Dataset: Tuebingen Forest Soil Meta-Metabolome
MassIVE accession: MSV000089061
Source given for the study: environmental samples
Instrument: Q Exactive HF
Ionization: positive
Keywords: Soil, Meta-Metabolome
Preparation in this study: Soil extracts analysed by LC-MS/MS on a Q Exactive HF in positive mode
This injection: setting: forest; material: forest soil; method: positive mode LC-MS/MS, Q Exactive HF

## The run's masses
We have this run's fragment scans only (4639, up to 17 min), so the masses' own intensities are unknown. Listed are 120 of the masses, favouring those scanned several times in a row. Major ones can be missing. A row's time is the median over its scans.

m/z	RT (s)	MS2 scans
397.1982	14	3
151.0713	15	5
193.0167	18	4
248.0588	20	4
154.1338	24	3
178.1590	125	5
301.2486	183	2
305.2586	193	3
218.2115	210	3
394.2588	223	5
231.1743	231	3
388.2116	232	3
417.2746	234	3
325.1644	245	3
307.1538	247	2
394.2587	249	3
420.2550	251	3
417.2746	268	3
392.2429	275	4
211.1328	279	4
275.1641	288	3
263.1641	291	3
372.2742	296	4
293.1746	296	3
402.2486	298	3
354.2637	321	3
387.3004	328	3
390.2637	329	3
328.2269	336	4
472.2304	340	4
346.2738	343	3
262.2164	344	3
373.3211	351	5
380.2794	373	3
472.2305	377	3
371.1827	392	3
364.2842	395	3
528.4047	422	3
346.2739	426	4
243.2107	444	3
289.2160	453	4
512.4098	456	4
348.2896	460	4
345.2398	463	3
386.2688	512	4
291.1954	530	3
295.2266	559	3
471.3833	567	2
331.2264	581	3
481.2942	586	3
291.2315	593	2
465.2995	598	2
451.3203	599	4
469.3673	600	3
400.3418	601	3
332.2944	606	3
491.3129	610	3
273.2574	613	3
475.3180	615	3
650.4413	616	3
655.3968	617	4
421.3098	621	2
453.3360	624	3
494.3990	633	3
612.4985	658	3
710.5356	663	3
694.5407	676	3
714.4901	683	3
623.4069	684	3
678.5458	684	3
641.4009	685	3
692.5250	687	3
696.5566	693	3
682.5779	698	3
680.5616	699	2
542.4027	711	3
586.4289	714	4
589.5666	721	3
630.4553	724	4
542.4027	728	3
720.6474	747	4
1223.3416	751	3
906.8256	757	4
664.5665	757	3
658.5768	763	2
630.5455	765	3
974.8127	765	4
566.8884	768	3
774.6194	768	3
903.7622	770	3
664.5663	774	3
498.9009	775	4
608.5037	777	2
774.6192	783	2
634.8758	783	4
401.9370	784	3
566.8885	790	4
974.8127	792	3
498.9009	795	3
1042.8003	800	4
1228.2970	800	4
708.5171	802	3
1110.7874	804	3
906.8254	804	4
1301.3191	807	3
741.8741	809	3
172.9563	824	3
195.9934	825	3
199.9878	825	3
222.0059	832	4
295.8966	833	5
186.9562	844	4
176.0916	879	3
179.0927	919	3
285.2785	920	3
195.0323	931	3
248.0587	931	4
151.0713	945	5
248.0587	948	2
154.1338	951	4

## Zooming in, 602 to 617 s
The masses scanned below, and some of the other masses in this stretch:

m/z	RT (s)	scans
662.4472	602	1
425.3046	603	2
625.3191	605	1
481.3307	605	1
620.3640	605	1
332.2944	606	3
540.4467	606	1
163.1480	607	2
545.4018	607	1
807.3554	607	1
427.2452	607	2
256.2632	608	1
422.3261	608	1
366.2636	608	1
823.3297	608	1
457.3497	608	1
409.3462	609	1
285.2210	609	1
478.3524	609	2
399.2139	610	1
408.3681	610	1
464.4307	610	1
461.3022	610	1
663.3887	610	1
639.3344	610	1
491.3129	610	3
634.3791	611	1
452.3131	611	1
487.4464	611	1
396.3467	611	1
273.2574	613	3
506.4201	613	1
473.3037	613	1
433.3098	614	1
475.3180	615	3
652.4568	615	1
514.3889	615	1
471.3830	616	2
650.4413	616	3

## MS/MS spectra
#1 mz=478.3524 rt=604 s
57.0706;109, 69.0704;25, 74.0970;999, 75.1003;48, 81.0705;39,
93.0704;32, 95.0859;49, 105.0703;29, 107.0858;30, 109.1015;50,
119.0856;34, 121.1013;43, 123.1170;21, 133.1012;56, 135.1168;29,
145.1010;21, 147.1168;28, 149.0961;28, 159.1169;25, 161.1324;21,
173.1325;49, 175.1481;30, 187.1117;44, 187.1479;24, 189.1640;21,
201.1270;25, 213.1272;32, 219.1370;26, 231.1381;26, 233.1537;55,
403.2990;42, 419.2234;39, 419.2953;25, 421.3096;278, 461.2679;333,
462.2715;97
Ion formula C28H48NO5+; adduct and structure open.
Assigned peaks: 233.1537 = C15H21O2+ | 187.1117 = C13H15O+ | 109.1015 = C8H13+ | 95.0859 = C7H11+ | 57.0706 = C4H9+

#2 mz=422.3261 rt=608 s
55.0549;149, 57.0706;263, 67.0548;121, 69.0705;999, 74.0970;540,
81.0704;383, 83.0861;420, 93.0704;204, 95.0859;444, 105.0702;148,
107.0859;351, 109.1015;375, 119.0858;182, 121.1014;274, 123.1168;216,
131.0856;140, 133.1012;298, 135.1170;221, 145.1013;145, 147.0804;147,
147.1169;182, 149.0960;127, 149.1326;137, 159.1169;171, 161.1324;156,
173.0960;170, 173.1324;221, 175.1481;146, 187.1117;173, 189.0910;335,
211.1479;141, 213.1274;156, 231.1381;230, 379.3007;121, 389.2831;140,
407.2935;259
Ion formula C25H44NO4+; adduct and structure open.
Assigned peaks: 231.1381 = C15H19O2+ | 213.1274 = C15H17O+ | 211.1479 = C16H19+ | 189.0910 = C12H13O2+ | 187.1117 = C13H15O+ | 175.1481 = C13H19+ | 173.0960 = C12H13O+ | 161.1324 = C12H17+ | 149.1326 = C11H17+ | 149.0960 = C10H13O+ | 147.0804 = C10H11O+ | 119.0858 = C9H11+ | 109.1015 = C8H13+ | 107.0859 = C8H11+ | 105.0702 = C8H9+ | 95.0859 = C7H11+ | 93.0704 = C7H9+ | 83.0861 = C6H11+ | 81.0704 = C6H9+ | 69.0705 = C5H9+ | 67.0548 = C5H7+ | 57.0706 = C4H9+ | 55.0549 = C4H7+

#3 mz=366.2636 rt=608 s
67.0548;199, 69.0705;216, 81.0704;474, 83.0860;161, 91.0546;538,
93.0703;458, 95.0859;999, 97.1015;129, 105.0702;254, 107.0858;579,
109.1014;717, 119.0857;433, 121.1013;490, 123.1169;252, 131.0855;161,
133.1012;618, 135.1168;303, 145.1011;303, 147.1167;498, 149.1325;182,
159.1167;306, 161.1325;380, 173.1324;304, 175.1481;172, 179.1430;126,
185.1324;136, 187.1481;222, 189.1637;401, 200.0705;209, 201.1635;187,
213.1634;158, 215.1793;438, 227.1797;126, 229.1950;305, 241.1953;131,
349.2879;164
Ion formula C21H36NO4+; adduct and structure open.
Assigned peaks: 241.1953 = C18H25+ | 229.1950 = C17H25+ | 215.1793 = C16H23+ | 201.1635 = C15H21+ | 189.1637 = C14H21+ | 187.1481 = C14H19+ | 185.1324 = C14H17+ | 179.1430 = C12H19O+ | 175.1481 = C13H19+ | 161.1325 = C12H17+ | 149.1325 = C11H17+ | 119.0857 = C9H11+ | 109.1014 = C8H13+ | 107.0858 = C8H11+ | 105.0702 = C8H9+ | 97.1015 = C7H13+ | 95.0859 = C7H11+ | 93.0703 = C7H9+ | 91.0546 = C7H7+ | 83.0860 = C6H11+ | 81.0704 = C6H9+ | 69.0705 = C5H9+ | 67.0548 = C5H7+

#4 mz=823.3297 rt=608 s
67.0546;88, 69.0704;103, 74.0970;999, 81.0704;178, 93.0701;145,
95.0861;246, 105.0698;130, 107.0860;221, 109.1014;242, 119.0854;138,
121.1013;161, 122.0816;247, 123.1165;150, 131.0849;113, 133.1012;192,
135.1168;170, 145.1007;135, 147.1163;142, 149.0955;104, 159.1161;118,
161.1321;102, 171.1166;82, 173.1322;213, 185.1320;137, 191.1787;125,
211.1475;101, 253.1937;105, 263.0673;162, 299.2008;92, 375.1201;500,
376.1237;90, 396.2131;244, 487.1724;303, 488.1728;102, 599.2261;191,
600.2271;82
Fragments with one fitting formula: 171.1166 C13H15+, 122.0816 C4H12NO3+, 119.0854 C9H11+, 109.1014 C8H13+, 107.0860 C8H11+, 105.0698 C8H9+, 95.0861 C7H11+, 93.0701 C7H9+, 81.0704 C6H9+, 74.0970 C4H12N+, 69.0704 C5H9+, 67.0546 C5H7+. No formula scored well. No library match.

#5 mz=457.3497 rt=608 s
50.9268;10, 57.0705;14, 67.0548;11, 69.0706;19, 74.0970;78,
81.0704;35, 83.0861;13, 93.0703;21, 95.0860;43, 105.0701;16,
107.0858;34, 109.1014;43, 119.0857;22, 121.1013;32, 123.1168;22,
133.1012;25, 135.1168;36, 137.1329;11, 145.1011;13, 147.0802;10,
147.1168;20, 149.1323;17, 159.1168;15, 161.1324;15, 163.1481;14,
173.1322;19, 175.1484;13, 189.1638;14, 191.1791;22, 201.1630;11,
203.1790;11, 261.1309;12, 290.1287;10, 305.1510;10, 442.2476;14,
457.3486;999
Fragments with one fitting formula: 163.1481 C12H19+, 161.1324 C12H17+, 149.1323 C11H17+, 137.1329 C10H17+, 119.0857 C9H11+, 109.1014 C8H13+, 107.0858 C8H11+, 105.0701 C8H9+, 95.0860 C7H11+, 93.0703 C7H9+, 81.0704 C6H9+, 74.0970 C4H12N+, 67.0548 C5H7+. No formula scored well. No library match.

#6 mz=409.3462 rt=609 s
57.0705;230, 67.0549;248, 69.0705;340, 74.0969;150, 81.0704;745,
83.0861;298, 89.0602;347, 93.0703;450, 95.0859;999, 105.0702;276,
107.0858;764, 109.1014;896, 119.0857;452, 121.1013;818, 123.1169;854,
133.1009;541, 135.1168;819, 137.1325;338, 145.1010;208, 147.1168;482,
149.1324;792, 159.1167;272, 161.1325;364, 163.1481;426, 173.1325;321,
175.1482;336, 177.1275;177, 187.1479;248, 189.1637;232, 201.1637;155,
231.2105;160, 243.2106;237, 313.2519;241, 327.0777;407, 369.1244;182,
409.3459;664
Ion formula C29H45O+; adduct and structure open.
Assigned peaks: 409.3459 = precursor | 243.2106 = C18H27+ | 231.2105 = C17H27+ | 201.1637 = C15H21+ | 189.1637 = C14H21+ | 187.1479 = C14H19+ | 177.1275 = C12H17O+ | 175.1482 = C13H19+ | 163.1481 = C12H19+ | 161.1325 = C12H17+ | 149.1324 = C11H17+ | 137.1325 = C10H17+ | 119.0857 = C9H11+ | 109.1014 = C8H13+ | 107.0858 = C8H11+ | 105.0702 = C8H9+ | 95.0859 = C7H11+ | 93.0703 = C7H9+ | 83.0861 = C6H11+ | 81.0704 = C6H9+ | 69.0705 = C5H9+ | 67.0549 = C5H7+ | 57.0705 = C4H9+

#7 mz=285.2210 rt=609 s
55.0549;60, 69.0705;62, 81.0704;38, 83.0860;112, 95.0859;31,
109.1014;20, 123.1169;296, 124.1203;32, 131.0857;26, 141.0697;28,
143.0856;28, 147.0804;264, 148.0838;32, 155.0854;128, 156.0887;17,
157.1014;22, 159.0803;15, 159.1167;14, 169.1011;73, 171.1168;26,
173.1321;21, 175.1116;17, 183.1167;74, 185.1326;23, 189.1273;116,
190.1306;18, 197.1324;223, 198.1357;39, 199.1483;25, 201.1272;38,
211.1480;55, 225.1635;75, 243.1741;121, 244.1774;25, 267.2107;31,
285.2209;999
Ion formula C20H29O+; adduct and structure open. Class: Prenol lipids.
Assigned peaks: 285.2209 = precursor | 267.2107 = C20H27+ | 243.1741 = C17H23O+ | 225.1635 = C17H21+ | 211.1480 = C16H19+ | 201.1272 = C14H17O+ | 199.1483 = C15H19+ | 197.1324 = C15H17+ | 189.1273 = C13H17O+ | 185.1326 = C14H17+ | 183.1167 = C14H15+ | 175.1116 = C12H15O+ | 171.1168 = C13H15+ | 169.1011 = C13H13+ | 159.0803 = C11H11O+ | 157.1014 = C12H13+ | 155.0854 = C12H11+ | 147.0804 = C10H11O+ | 143.0856 = C11H11+ | 141.0697 = C11H9+ | 109.1014 = C8H13+ | 95.0859 = C7H11+ | 83.0860 = C6H11+ | 81.0704 = C6H9+ | 69.0705 = C5H9+ | 55.0549 = C4H7+

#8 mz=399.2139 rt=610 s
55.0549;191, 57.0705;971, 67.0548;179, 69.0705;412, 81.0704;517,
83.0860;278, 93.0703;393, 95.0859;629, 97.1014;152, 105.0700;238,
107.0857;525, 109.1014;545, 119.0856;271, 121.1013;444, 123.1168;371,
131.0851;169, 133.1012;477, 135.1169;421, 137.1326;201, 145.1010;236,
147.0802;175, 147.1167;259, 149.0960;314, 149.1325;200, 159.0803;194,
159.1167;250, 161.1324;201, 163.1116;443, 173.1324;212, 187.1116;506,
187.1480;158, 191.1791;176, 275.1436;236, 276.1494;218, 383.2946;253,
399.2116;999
Fragments with one fitting formula: 163.1116 C11H15O+, 161.1324 C12H17+, 159.0803 C11H11O+, 149.1325 C11H17+, 149.0960 C10H13O+, 147.0802 C10H11O+, 137.1326 C10H17+, 119.0856 C9H11+, 109.1014 C8H13+, 107.0857 C8H11+, 105.0700 C8H9+, 97.1014 C7H13+, 95.0859 C7H11+, 93.0703 C7H9+, 83.0860 C6H11+, 81.0704 C6H9+, 69.0705 C5H9+. No formula scored well. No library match.

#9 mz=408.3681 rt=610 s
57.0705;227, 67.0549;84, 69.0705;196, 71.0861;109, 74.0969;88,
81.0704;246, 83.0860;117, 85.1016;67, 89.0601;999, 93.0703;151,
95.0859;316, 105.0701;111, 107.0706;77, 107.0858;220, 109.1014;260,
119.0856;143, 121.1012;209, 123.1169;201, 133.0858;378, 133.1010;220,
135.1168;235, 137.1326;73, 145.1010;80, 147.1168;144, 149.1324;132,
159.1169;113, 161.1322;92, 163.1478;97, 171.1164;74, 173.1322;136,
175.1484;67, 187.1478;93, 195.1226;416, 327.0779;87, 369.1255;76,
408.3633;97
Tentatively 2-[2-[2-(2-tetradecoxyethoxy)ethoxy]ethoxy]ethanol, CCCCCCCCCCCCCCOCCOCCOCCOCCO or a related isomer (C22H46O5, [M+NH4]+). Class: Organooxygen compounds. A better scan would help confirm this.
Assigned peaks: 195.1226 = C8H19O5+ | 187.1478 = C14H19+ | 175.1484 = C13H19+ | 163.1478 = C12H19+ | 161.1322 = C12H17+ | 149.1324 = C11H17+ | 137.1326 = C10H17+ | 119.0856 = C9H11+ | 109.1014 = C8H13+ | 107.0858 = C8H11+ | 107.0706 = C4H11O3+ | 105.0701 = C8H9+ | 95.0859 = C7H11+ | 93.0703 = C7H9+ | 85.1016 = C6H13+ | 83.0860 = C6H11+ | 81.0704 = C6H9+ | 71.0861 = C5H11+ | 69.0705 = C5H9+ | 67.0549 = C5H7+ | 57.0705 = C4H9+

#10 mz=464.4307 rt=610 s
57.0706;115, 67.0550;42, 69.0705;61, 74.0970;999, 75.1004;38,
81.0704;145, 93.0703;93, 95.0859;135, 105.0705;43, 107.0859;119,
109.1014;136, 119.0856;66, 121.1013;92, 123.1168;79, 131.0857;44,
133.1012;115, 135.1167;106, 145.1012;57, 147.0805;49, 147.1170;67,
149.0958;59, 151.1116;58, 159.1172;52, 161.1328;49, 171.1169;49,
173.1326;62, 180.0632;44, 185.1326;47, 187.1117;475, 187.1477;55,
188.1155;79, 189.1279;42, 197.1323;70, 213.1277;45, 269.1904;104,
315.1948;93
Ion formula probably C26H58NO5+. The call may need more than this one scan.
Assigned peaks: 187.1477 = C14H19+ | 161.1328 = C12H17+ | 151.1116 = C10H15O+ | 149.0958 = C10H13O+ | 119.0856 = C9H11+ | 109.1014 = C8H13+ | 107.0859 = C8H11+ | 105.0705 = C8H9+ | 95.0859 = C7H11+ | 93.0703 = C7H9+ | 81.0704 = C6H9+ | 69.0705 = C5H9+ | 67.0550 = C5H7+ | 57.0706 = C4H9+

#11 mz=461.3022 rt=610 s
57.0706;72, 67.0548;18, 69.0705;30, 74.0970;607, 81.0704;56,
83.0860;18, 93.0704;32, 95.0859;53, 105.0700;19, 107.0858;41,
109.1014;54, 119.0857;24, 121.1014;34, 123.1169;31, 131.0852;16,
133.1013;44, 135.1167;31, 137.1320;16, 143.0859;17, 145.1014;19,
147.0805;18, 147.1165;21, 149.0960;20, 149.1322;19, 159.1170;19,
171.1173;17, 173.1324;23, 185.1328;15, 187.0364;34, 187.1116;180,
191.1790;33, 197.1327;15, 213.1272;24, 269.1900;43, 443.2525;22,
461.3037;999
Fragments with one fitting formula: 109.1014 C8H13+, 107.0858 C8H11+, 95.0859 C7H11+, 93.0704 C7H9+, 81.0704 C6H9+, 74.0970 C4H12N+. No formula scored well. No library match.

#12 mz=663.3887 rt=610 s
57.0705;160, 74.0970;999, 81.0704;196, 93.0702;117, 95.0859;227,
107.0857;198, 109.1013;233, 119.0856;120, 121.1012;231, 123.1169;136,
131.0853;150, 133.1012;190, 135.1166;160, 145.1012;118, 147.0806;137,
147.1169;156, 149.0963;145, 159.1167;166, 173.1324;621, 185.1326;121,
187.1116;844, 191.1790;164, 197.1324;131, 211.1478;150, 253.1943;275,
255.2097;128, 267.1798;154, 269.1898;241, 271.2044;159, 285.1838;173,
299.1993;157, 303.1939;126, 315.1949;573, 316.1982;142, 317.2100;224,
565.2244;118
Fragments with one fitting formula: 149.0963 C10H13O+, 119.0856 C9H11+, 109.1013 C8H13+, 107.0857 C8H11+, 95.0859 C7H11+, 93.0702 C7H9+, 81.0704 C6H9+, 74.0970 C4H12N+. No formula scored well. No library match.

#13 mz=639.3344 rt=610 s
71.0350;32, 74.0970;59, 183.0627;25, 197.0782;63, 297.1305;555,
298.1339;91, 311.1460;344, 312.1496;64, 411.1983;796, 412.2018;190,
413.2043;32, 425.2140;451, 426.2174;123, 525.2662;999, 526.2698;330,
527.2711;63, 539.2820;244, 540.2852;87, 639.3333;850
C31H52NaO12+; most likely C31H52O12 as [M+Na]+. No structure assigned.

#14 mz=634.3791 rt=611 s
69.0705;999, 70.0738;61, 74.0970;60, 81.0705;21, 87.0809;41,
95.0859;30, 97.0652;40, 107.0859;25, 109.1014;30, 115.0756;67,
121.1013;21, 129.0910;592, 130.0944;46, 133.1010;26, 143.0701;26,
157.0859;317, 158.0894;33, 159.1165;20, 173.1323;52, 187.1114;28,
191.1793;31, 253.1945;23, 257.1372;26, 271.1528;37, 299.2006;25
Comes out with scan 13, and the two masses fit one molecule, C31H52O12, as [M+Na]+ there and [M+NH4]+ here. So this ion is probably C31H56NO12+.
Assigned peaks: 157.0859 = C8H13O3+ | 129.0910 = C7H13O2+ | 115.0756 = C6H11O2+ | 97.0652 = C6H9O+ | 87.0809 = C5H11O+ | 74.0970 = C4H12N+ | 69.0705 = C5H9+

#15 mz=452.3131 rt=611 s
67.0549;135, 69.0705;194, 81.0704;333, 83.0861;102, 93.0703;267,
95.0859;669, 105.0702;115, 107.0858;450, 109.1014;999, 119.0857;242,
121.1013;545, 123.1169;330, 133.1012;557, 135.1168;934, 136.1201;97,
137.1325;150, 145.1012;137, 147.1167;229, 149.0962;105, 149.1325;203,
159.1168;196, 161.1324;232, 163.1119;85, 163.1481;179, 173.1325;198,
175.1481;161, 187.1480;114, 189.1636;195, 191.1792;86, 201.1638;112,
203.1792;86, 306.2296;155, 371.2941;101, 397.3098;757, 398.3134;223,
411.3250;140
Ion formula probably C24H47KNO4+. Another ion of the same compound would help confirm this.
Assigned peaks: 203.1792 = C15H23+ | 201.1638 = C15H21+ | 191.1792 = C14H23+ | 189.1636 = C14H21+ | 187.1480 = C14H19+ | 175.1481 = C13H19+ | 163.1481 = C12H19+ | 163.1119 = C11H15O+ | 161.1324 = C12H17+ | 149.1325 = C11H17+ | 149.0962 = C10H13O+ | 137.1325 = C10H17+ | 119.0857 = C9H11+ | 109.1014 = C8H13+ | 107.0858 = C8H11+ | 105.0702 = C8H9+ | 95.0859 = C7H11+ | 93.0703 = C7H9+ | 83.0861 = C6H11+ | 81.0704 = C6H9+ | 69.0705 = C5H9+ | 67.0549 = C5H7+

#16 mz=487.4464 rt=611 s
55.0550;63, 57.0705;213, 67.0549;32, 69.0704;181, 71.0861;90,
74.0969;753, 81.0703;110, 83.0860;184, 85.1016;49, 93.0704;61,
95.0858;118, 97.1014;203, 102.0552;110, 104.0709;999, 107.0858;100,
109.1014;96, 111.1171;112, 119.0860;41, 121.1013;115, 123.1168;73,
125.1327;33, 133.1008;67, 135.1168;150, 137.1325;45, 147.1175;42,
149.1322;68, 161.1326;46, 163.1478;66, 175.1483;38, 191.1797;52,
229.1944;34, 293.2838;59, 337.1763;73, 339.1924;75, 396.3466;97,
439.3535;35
Formula candidates: C28H59N2O4+ 0.66. Assuming C28H59N2O4+: fragment formulas: 191.1797 C14H23+, 163.1478 C12H19+, 161.1326 C12H17+, 149.1322 C11H17+, 137.1325 C10H17+, 119.0860 C9H11+, 111.1171 C8H15+, 109.1014 C8H13+, 107.0858 C8H11+, 104.0709 C4H10NO2+, 102.0552 C4H8NO2+, 97.1014 C7H13+, 95.0858 C7H11+, 93.0704 C7H9+, 85.1016 C6H13+, 83.0860 C6H11+, 81.0703 C6H9+, 74.0969 C4H12N+, 71.0861 C5H11+, 69.0704 C5H9+, 57.0705 C4H9+, 55.0550 C4H7+. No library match.

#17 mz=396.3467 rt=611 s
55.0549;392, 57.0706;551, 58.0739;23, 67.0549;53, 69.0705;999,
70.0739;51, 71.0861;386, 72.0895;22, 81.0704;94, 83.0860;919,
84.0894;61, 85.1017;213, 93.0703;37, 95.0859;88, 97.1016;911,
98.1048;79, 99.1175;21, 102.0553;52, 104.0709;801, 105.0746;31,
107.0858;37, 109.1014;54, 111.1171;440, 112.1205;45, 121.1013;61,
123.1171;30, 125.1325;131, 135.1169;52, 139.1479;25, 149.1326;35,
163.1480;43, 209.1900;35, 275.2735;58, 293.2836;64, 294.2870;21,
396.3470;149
Ion formula C24H46NO3+; adduct and structure open.
Assigned peaks: 396.3470 = precursor | 293.2836 = C20H37O+ | 275.2735 = C20H35+ | 163.1480 = C12H19+ | 125.1325 = C9H17+ | 111.1171 = C8H15+ | 109.1014 = C8H13+ | 104.0709 = C4H10NO2+ | 102.0553 = C4H8NO2+ | 97.1016 = C7H13+ | 95.0859 = C7H11+ | 85.1017 = C6H13+ | 83.0860 = C6H11+ | 81.0704 = C6H9+ | 71.0861 = C5H11+ | 69.0705 = C5H9+ | 67.0549 = C5H7+ | 57.0706 = C4H9+ | 55.0549 = C4H7+

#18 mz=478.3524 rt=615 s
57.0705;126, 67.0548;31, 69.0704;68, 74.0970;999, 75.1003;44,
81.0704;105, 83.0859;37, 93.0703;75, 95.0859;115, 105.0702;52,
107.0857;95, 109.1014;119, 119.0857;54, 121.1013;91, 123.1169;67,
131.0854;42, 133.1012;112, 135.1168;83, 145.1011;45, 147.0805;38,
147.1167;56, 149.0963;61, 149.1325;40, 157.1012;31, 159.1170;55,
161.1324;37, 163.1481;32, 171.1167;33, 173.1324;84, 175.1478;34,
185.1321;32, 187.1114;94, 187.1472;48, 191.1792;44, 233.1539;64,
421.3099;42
Ion formula C28H48NO5+; adduct and structure open.
Assigned peaks: 233.1539 = C15H21O2+ | 191.1792 = C14H23+ | 187.1114 = C13H15O+ | 149.1325 = C11H17+ | 149.0963 = C10H13O+ | 119.0857 = C9H11+ | 109.1014 = C8H13+ | 107.0857 = C8H11+ | 105.0702 = C8H9+ | 95.0859 = C7H11+ | 93.0703 = C7H9+ | 81.0704 = C6H9+ | 69.0704 = C5H9+ | 57.0705 = C4H9+

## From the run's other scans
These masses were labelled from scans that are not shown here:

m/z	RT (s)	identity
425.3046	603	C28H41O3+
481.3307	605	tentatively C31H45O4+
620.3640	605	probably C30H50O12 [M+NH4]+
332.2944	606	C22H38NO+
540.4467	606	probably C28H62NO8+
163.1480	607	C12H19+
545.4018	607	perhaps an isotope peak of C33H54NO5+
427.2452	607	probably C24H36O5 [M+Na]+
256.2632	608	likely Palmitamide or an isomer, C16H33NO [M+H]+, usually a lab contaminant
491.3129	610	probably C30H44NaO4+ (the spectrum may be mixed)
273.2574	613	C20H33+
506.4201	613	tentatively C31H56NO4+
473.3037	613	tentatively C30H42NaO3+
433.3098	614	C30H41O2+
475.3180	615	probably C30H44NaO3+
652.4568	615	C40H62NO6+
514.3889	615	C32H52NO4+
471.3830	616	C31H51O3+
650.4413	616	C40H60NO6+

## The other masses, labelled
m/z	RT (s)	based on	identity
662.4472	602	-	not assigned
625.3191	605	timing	probably [M+Na]+ of the molecule that gives 620.3640 (C30H50O12)
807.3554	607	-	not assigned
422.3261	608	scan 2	C25H44NO4+
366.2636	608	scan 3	C21H36NO4+
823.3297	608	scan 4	not assigned
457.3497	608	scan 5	not assigned
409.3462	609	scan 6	C29H45O+
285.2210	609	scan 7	C20H29O+
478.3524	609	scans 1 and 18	C28H48NO5+
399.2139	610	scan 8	not assigned
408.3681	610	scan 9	tentatively 2-[2-[2-(2-tetradecoxyethoxy)ethoxy]ethoxy]ethanol or an isomer, C22H46O5 [M+NH4]+, usually a lab contaminant
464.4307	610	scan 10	tentatively C26H58NO5+
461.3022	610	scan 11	not assigned
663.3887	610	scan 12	not assigned
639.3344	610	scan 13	probably C31H52O12 [M+Na]+
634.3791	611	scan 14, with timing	probably [M+NH4]+ of the molecule that gives 639.3344 (C31H52O12)
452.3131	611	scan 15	tentatively C24H47KNO4+
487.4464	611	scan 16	not assigned
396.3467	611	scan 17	C24H46NO3+

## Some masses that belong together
- At 605 s, 2 masses probably come from one molecule, C30H50O12: 620.3640 [M+NH4]+ and 625.3191 [M+Na]+.
- At 610 s, 2 masses probably come from one molecule, C31H52O12: 639.3344 [M+Na]+ and 634.3791 [M+NH4]+.